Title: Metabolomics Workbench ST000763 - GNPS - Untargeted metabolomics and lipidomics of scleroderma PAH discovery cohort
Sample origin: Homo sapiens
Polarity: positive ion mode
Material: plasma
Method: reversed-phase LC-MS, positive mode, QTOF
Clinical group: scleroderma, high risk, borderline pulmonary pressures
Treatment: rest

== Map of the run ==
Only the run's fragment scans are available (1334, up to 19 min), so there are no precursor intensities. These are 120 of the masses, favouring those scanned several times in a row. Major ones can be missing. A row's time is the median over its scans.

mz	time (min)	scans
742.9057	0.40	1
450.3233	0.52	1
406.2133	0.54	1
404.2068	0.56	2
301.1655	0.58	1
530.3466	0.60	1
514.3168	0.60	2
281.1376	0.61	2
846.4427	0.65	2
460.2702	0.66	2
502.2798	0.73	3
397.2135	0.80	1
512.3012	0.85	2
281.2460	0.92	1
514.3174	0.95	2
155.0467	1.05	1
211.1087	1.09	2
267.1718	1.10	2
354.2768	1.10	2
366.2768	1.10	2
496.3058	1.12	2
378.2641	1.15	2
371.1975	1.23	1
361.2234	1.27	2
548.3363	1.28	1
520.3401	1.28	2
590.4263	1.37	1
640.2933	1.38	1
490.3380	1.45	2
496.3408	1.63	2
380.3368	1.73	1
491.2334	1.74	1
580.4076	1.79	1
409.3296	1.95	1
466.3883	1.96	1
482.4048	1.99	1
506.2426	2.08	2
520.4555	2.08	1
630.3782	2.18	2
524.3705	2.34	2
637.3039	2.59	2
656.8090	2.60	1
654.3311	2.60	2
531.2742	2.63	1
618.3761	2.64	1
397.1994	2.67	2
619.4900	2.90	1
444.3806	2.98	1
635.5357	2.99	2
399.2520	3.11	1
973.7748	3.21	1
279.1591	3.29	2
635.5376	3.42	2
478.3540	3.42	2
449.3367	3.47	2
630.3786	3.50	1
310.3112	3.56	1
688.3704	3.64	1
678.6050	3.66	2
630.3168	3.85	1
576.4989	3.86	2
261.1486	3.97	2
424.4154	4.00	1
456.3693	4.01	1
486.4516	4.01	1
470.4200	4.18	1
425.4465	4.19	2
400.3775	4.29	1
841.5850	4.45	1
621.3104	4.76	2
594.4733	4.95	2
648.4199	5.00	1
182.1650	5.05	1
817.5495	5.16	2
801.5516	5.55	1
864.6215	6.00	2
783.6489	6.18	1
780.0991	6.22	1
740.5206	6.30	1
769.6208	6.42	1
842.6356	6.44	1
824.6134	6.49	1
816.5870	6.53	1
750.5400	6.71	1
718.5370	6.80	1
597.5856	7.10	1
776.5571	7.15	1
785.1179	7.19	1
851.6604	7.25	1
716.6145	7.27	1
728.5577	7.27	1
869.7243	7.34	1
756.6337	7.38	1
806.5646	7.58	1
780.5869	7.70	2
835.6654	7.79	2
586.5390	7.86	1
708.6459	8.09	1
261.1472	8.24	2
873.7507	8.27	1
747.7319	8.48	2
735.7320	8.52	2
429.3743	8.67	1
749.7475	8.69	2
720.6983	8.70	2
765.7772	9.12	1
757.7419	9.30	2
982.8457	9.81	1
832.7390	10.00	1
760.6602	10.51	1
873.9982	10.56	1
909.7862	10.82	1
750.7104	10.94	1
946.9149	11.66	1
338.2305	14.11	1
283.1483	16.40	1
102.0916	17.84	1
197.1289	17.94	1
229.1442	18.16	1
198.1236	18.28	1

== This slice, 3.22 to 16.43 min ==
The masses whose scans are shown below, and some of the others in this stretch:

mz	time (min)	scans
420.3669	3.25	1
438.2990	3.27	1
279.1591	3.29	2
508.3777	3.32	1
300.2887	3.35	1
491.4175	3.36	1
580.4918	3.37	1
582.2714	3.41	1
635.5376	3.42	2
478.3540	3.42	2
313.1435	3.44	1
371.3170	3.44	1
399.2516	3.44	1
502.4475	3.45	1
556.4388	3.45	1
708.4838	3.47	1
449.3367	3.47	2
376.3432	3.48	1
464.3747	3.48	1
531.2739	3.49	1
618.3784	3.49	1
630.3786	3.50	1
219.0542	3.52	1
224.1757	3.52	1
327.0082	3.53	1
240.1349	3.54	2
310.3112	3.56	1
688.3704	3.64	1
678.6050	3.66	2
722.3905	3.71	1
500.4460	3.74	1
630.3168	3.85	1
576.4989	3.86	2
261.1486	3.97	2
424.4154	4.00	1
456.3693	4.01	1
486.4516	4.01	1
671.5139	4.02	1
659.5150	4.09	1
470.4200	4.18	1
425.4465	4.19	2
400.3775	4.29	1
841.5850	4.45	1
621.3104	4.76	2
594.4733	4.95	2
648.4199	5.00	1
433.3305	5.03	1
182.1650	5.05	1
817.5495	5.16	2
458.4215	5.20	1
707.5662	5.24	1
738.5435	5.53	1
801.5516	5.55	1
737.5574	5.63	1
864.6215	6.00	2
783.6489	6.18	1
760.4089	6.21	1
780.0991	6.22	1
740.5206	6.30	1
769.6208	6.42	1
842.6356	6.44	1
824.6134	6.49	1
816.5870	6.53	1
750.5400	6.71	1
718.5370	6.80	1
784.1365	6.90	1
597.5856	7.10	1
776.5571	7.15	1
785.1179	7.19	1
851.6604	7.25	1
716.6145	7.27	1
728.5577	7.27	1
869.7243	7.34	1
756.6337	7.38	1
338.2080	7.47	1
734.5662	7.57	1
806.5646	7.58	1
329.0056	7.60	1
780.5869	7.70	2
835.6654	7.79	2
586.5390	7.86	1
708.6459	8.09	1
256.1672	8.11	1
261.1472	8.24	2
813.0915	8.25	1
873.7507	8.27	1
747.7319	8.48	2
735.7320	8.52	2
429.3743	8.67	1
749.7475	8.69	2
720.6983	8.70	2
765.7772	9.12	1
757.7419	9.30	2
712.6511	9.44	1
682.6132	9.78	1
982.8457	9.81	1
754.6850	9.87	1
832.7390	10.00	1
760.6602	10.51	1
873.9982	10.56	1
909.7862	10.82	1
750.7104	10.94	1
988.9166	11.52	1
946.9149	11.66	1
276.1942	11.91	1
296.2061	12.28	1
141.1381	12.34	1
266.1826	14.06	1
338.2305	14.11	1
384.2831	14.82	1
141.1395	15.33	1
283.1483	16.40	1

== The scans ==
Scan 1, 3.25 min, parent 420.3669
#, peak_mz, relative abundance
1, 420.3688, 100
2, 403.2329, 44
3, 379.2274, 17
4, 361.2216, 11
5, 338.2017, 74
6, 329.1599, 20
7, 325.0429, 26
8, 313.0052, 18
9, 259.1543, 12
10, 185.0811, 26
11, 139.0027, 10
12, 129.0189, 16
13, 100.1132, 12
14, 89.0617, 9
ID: Tentative composition C23H50NO5+. A better scan would help confirm this.

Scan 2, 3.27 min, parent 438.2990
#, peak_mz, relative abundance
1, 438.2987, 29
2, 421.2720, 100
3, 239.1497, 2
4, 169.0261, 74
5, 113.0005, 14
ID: Losses from the precursor: NH3 to 421.2720. Ranked ion formulas (unconfirmed): C21H45NO6P+, score 0.62. Assuming C21H45NO6P+: assigned product ions: 421.2720 C21H42O6P+, 169.0261 C4H10O5P+, 113.0005 CH6O4P+. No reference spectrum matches.

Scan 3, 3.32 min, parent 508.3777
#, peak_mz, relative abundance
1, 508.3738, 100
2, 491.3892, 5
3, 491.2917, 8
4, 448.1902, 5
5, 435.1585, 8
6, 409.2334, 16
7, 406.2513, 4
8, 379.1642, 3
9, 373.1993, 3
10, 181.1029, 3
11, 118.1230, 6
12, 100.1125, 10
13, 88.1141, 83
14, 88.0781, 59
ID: Fragments with one fitting formula: 118.1230 C6H16NO+, 100.1125 C6H14N+. No formula scored well. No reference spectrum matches.

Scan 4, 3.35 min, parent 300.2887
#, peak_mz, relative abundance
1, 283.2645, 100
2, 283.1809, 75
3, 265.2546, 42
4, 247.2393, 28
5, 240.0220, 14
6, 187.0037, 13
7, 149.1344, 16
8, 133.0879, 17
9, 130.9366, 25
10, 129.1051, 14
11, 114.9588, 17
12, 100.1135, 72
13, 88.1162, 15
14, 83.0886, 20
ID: Composition C18H38NO2+; not identified further. A better scan would help confirm this.

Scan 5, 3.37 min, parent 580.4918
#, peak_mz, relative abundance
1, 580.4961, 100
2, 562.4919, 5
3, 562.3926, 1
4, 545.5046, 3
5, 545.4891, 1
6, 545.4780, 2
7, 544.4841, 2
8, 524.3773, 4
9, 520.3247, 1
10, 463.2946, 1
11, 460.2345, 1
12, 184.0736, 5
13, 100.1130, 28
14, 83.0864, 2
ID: Tentatively the lipid Cer 35:3;O4 (C35H65NO5, [M+H]+). A better scan would help confirm this. Confidence 0.52.
Peaks: 580.4961 C35H66NO5+ precursor | 100.1130 C6H14N+ | 83.0864 C6H11+

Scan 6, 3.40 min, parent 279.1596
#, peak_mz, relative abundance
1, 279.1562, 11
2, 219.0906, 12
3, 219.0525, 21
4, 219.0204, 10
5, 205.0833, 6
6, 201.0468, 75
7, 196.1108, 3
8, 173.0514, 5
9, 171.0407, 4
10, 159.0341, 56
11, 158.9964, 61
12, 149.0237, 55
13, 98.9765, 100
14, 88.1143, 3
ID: Probably not a sample metabolite as such: calcium adduct ion, CaC10H27N2O4+. Confidence 0.73.

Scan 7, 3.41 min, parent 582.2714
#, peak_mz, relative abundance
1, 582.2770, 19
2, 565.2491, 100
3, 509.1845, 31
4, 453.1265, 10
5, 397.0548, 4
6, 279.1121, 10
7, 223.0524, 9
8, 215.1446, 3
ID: Tentative composition C29H46NO7P2+. Confidence 0.59.
Peaks: 582.2770 C29H46NO7P2+ precursor | 565.2491 C29H43O7P2+ | 509.1845 C25H35O7P2+ | 279.1121 C8H25O6P2+ | 223.0524 C11H12O3P+

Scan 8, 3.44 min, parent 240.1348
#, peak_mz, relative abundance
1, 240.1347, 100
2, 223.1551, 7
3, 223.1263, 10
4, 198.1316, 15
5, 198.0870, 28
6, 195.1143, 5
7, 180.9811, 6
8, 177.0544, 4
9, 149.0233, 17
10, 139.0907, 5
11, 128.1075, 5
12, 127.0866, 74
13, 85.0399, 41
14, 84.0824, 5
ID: Tentative composition C11H18N3O3+. Confidence 0.59.
Peaks: 240.1347 C11H18N3O3+ precursor | 198.0870 C8H12N3O3+ | 128.1075 C7H14NO+ | 127.0866 C6H11N2O+ | 85.0399 C3H5N2O+

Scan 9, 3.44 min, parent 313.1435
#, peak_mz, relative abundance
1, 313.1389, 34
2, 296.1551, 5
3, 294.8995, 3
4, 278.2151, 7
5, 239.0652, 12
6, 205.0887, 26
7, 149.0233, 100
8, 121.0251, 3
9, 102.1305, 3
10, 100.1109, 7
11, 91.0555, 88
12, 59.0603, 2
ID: Composition C19H21O4+; not identified further. A better scan would help confirm this.

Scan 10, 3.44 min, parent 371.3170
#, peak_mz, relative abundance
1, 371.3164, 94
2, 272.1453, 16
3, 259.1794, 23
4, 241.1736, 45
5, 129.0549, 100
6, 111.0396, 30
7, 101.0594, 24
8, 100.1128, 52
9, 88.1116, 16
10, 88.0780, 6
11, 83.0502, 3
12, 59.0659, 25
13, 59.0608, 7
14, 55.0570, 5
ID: Composition C22H43O4+; not identified further. A better scan would help confirm this.

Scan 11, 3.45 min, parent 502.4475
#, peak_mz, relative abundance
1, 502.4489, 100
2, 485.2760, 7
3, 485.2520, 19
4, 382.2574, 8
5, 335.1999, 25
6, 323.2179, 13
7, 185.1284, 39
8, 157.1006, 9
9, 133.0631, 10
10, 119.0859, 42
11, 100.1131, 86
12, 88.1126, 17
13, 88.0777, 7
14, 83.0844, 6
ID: Fragments with one fitting formula: 157.1006 C12H13+, 119.0859 C9H11+, 100.1131 C6H14N+, 88.1126 C5H14N+. No formula scored well. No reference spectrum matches.

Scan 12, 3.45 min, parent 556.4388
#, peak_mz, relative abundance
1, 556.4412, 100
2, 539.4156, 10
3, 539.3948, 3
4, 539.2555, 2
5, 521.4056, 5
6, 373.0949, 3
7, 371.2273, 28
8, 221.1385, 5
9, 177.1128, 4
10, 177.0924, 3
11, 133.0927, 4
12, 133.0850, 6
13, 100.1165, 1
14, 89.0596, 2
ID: Tentatively Octaethylene glycol monododecyl ether, CCCCCCCCCCCCOCCOCCOCCOCCOCCOCCOCCOCCO or a related isomer (C28H58O9, [M+NH4]+). Confidence 0.51. Likely class: Organooxygen compounds.
Candidates for C28H58O9 [M+NH4]+, with the chance of each: Octaethylene glycol monododecyl ether, CCCCCCCCCCCCOCCOCCOCCOCCOCCOCCOCCOCCO, p=0.40 | something else, p=0.60
Peaks: 556.4412 C28H62NO9+ precursor | 539.4156 C28H59O9+ | 521.4056 C28H57O8+ | 371.2273 C16H35O9+ | 221.1385 C10H21O5+ | 177.1128 C8H17O4+ | 177.0924 C11H13O2+ | 89.0596 C4H9O2+

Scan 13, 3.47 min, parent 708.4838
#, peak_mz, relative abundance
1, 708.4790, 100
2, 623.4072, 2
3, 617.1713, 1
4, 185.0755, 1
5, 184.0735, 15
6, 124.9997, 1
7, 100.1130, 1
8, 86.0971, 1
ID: Likely formula C36H70NO10P ([M+H]+, ion C36H71NO10P+). Confidence 0.79. Likely class: Glycerophospholipids.
Peaks: 708.4790 C36H71NO10P+ precursor | 623.4072 C35H60O7P+ | 184.0735 C5H15NO4P+ | 124.9997 C2H6O4P+ | 100.1130 C6H14N+

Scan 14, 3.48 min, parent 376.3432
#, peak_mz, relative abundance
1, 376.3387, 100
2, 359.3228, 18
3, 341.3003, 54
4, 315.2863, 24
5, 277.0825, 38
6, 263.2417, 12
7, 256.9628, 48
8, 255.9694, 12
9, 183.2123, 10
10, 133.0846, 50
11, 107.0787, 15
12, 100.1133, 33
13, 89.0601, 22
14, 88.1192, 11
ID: Fragments with one fitting formula: 89.0601 C4H9O2+. No formula scored well. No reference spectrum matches.

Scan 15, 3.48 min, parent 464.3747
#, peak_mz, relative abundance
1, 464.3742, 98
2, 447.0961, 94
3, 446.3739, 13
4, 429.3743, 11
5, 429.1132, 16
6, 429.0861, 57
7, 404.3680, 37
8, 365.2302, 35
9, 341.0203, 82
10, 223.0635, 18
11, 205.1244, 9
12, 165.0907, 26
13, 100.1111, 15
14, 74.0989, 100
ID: Tentative composition C28H50NO4+. A better scan would help confirm this.

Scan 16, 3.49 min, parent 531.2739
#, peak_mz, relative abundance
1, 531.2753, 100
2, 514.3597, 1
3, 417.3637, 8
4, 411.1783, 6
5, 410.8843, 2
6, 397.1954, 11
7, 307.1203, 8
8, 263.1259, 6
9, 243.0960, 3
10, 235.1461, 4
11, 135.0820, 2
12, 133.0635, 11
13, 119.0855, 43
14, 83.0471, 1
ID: Tentative composition C33H39O6+. This ion alone may not settle the call. Confidence 0.80.
Peaks: 531.2753 C33H39O6+ precursor | 397.1954 C31H25+ | 119.0855 C9H11+

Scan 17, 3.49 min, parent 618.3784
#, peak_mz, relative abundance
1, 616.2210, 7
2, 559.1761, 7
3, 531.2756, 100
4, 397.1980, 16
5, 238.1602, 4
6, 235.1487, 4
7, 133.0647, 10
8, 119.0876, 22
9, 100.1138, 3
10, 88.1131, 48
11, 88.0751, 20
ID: Fragments with one fitting formula: 88.1131 C5H14N+, 88.0751 C4H10NO+. No formula scored well. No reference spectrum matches.

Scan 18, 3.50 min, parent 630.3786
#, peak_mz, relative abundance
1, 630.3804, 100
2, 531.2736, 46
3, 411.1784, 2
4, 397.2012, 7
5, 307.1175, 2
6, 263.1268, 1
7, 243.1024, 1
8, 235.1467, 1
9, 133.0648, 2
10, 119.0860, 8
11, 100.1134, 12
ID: Fragments with one fitting formula: 119.0860 C9H11+. Ranked ion formulas (unconfirmed): C39H52NO6+, score 0.26. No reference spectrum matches.

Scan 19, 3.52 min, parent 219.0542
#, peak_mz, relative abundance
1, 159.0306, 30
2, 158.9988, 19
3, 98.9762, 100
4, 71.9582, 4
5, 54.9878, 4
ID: Likely metal adduct ion. Confidence 0.60.

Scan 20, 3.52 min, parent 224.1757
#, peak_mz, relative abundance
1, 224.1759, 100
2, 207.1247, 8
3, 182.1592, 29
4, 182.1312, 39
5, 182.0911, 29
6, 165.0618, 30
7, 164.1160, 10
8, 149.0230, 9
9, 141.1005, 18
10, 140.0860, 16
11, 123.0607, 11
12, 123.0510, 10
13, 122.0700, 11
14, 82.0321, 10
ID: No formula scored well. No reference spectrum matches.

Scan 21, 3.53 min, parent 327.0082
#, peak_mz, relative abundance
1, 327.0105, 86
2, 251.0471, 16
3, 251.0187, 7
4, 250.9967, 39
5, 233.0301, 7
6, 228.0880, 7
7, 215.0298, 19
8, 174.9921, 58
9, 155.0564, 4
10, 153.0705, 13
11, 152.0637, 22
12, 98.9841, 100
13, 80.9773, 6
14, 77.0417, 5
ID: Likely formula C9H18Cl3O4P ([M+H]+, ion C9H19Cl3O4P+). Confidence 0.82. Likely class: Organic phosphoric acids and derivatives. A better scan would help confirm this.
Candidates for C9H18Cl3O4P [M+H]+, with the chance of each: Tris(1-chloro-2-propyl)phosphate, CC(CCl)OP(=O)(OC(C)CCl)OC(C)CCl, p=0.26 | Tris(3-chloropropyl) phosphate, O=P(OCCCCl)(OCCCCl)OCCCCl, p=0.03 | something else, p=0.71

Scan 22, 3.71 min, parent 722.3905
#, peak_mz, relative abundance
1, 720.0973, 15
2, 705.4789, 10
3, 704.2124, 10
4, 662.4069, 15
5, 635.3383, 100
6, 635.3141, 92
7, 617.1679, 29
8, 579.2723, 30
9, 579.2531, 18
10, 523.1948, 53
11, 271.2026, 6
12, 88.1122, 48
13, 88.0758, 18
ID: Fragments with one fitting formula: 88.1122 C5H14N+, 88.0758 C4H10NO+. No formula scored well. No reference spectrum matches.

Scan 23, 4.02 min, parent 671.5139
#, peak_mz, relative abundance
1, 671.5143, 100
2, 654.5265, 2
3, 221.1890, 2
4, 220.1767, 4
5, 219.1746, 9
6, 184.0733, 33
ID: SM 32:3;O2, C37H71N2O6P, [M+H]+; sphingomyelin by its class-specific fragments.
Peaks: 671.5143 C37H72N2O6P+ precursor | 221.1890 C15H25O+ | 219.1746 C15H23O+ | 184.0733 C5H15NO4P+

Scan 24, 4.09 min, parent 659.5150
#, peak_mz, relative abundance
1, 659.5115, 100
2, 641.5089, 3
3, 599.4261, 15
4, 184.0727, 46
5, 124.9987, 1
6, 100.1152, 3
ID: Lipid: SM 31:2;O2 (C36H71N2O6P, [M+H]+).
Peaks: 659.5115 C36H72N2O6P+ precursor | 184.0727 C5H15NO4P+

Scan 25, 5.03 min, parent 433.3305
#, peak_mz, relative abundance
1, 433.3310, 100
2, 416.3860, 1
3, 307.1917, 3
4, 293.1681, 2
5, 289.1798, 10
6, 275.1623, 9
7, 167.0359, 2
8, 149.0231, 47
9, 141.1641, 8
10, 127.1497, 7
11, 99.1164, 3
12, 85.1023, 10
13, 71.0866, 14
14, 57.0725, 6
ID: Composition C27H45O4+; not identified further. Confidence 1.00. Likely class: Benzene and substituted derivatives.
Peaks: 433.3310 C27H45O4+ precursor | 307.1917 C18H27O4+ | 289.1798 C18H25O3+ | 149.0231 C8H5O3+ | 141.1641 C10H21+ | 99.1164 C7H15+ | 85.1023 C6H13+ | 71.0866 C5H11+

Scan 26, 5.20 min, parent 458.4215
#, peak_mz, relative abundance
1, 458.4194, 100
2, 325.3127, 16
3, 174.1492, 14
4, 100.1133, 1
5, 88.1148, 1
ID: Tentative composition C27H56NO4+. A better scan would help confirm this.

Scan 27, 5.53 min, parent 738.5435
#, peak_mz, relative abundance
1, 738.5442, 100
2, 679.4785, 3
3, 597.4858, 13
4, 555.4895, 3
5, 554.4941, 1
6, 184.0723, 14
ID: Lipid: PC O-34:5 (C42H76NO7P, [M+H]+).
Peaks: 738.5442 C42H77NO7P+ precursor | 555.4895 C34H68O3P+ | 554.4941 C37H64NO2+

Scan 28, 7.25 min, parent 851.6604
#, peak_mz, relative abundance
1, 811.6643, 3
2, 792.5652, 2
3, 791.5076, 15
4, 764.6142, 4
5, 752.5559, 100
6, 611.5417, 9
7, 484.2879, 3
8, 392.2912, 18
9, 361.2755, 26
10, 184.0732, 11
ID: Tentative composition C47H93N2NaO7P+. This ion alone may not settle the call. Confidence 0.52.
Peaks: 752.5559 C41H80NNaO7P+

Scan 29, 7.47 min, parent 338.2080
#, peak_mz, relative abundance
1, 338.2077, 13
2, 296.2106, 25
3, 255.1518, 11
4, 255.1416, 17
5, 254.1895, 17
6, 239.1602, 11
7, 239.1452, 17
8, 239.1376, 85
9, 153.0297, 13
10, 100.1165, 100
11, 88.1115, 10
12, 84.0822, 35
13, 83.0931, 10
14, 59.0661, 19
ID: Fragments with one fitting formula: 153.0297 C6H5N2O3+, 88.1115 C5H14N+. No formula scored well. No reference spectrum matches.

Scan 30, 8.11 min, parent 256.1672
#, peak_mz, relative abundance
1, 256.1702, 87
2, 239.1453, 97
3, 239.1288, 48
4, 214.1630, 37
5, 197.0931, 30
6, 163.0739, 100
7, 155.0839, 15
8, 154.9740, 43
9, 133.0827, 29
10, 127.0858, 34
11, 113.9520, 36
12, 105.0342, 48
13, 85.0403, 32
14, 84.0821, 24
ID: Fragments with one fitting formula: 85.0403 C3H5N2O+. No formula scored well. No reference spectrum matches.

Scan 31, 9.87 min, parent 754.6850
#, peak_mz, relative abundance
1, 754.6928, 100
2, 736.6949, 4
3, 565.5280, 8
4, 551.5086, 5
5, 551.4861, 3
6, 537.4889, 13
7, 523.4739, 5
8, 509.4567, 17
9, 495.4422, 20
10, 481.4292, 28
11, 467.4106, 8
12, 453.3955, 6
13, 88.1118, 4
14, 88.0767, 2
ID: Composition C46H92NO6+; not identified further. Confidence 1.00. Likely class: Glycerolipids.
Peaks: 754.6928 C46H92NO6+ precursor | 537.4889 C34H65O4+ | 523.4739 C33H63O4+ | 509.4567 C32H61O4+ | 495.4422 C31H59O4+ | 467.4106 C29H55O4+ | 453.3955 C28H53O4+

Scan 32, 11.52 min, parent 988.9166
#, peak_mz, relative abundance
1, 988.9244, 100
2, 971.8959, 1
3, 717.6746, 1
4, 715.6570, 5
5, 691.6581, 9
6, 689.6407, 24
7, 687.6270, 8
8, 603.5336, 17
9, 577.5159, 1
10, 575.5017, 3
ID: Tentative composition C63H120NO6+. The selected precursor is its M+2 isotope peak. Confidence 0.80.

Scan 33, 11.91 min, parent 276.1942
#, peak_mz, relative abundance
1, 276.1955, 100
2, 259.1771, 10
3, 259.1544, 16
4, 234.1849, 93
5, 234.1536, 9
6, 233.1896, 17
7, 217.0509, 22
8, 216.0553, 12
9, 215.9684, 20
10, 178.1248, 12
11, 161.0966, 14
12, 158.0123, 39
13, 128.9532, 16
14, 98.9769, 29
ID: Losses from the precursor: C2H2O to 234.1849, HNCO to 233.1896. No formula scored well. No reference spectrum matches.

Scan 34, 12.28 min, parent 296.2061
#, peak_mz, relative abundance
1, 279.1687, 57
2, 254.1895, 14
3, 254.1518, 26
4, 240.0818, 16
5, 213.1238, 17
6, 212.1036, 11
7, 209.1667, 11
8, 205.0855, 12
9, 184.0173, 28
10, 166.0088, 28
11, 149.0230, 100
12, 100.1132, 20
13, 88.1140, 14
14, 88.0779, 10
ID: Fragments with one fitting formula: 100.1132 C6H14N+. No formula scored well. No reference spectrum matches.

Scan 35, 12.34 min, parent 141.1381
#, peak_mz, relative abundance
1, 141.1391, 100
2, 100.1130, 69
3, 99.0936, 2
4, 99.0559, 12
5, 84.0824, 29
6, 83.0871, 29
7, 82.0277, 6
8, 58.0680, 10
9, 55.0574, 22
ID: Tentative composition C8H17N2+.

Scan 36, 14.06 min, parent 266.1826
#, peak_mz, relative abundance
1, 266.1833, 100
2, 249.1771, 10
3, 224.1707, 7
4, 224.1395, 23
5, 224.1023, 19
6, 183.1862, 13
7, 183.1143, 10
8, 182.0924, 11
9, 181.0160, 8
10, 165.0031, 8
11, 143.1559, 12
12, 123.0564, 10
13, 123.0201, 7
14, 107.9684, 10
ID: No formula scored well. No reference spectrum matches.

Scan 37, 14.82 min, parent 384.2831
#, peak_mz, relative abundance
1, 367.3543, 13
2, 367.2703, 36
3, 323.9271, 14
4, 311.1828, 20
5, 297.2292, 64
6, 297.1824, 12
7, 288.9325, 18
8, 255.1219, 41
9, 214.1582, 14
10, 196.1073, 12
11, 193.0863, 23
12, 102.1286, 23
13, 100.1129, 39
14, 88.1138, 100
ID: Fragments with one fitting formula: 102.1286 C6H16N+, 100.1129 C6H14N+. No formula scored well. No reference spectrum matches.

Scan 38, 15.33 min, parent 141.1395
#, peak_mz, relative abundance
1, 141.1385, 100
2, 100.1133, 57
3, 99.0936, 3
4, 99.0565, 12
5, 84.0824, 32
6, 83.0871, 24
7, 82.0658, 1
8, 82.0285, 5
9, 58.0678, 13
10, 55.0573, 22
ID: Tentative composition C8H17N2+.

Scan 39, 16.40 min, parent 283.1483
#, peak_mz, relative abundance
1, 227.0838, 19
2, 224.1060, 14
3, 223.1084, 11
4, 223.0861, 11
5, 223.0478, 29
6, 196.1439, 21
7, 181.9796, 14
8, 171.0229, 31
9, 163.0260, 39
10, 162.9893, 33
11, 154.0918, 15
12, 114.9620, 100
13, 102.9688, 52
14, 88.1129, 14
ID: Fragments with one fitting formula: 88.1129 C5H14N+. No formula scored well. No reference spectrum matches.

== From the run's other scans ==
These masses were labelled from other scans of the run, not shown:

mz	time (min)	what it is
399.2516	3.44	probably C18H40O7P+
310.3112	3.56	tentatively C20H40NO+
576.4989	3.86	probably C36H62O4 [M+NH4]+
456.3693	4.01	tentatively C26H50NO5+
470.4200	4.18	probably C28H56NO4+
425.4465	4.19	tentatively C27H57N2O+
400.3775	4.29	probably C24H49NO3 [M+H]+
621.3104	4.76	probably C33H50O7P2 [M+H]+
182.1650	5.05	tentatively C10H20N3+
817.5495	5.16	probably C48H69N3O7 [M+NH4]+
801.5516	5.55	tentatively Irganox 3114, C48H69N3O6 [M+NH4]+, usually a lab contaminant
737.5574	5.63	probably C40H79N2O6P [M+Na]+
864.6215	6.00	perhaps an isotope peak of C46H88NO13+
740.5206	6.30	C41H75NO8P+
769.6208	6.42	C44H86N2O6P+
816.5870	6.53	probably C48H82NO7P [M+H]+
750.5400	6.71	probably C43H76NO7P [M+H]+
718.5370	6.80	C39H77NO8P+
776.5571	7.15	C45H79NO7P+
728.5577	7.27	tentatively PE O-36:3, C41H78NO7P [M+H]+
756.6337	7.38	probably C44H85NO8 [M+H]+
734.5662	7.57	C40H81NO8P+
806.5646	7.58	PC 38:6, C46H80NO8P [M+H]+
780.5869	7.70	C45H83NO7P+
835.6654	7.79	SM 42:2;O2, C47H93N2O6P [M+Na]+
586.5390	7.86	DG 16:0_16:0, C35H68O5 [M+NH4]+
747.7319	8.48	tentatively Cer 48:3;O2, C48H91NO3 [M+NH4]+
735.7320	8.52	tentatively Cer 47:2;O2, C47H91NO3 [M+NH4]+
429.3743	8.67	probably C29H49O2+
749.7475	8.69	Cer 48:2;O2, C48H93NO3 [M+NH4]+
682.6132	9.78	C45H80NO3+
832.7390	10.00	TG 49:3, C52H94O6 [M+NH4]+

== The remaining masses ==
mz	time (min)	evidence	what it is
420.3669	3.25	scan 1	tentatively C23H50NO5+
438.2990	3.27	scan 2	no label
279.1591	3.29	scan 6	probably a calcium adduct ion
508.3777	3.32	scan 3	no label
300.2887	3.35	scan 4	probably C18H38NO2+
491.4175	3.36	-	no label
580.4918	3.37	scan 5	tentatively Cer 35:3;O4, C35H65NO5 [M+H]+
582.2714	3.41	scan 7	tentatively C29H46NO7P2+
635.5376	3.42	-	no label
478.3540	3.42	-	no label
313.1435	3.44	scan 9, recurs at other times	probably C19H21O4+ (perhaps background, or a peak's tail)
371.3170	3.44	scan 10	probably C22H43O4+
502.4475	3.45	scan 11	no label
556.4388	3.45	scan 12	tentatively Octaethylene glycol monododecyl ether or an isomer, C28H58O9 [M+NH4]+, usually a lab contaminant
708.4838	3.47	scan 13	probably C36H70NO10P [M+H]+
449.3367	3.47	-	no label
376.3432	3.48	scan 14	no label
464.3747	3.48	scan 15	tentatively C28H50NO4+
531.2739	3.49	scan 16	tentatively C33H39O6+
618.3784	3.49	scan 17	no label
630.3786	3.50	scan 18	no label
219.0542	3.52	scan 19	probably a metal adduct ion
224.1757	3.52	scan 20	no label
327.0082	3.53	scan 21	probably C9H18Cl3O4P [M+H]+
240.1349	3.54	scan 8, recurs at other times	tentatively C11H18N3O3+ (perhaps background, or a peak's tail)
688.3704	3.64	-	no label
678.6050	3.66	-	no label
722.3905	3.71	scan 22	no label
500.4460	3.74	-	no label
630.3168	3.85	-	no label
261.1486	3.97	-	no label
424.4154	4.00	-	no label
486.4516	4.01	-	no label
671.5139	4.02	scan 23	SM 32:3;O2, C37H71N2O6P [M+H]+
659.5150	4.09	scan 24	SM 31:2;O2, C36H71N2O6P [M+H]+
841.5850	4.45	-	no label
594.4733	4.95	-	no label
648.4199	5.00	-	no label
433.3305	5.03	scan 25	C27H45O4+
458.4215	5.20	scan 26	tentatively C27H56NO4+
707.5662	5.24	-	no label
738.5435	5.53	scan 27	PC O-34:5, C42H76NO7P [M+H]+
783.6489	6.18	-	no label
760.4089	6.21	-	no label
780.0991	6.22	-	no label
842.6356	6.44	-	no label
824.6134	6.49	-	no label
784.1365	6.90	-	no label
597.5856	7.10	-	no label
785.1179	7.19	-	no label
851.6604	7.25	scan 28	tentatively C47H93N2NaO7P+
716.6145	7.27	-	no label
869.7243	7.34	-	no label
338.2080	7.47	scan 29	no label
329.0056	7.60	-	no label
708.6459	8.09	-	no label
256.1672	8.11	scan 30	no label
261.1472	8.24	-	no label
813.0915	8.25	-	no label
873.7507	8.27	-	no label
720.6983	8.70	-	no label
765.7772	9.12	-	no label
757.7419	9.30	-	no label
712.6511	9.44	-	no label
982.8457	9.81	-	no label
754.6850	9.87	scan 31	C46H92NO6+
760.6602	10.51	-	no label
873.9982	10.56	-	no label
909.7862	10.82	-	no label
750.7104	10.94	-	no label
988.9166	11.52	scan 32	perhaps an isotope peak of C63H120NO6+
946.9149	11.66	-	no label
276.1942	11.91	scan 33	no label
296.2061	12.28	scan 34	no label
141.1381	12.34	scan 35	tentatively C8H17N2+
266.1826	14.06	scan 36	no label
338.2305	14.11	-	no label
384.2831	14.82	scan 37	no label
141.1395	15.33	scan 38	tentatively C8H17N2+
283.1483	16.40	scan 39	no label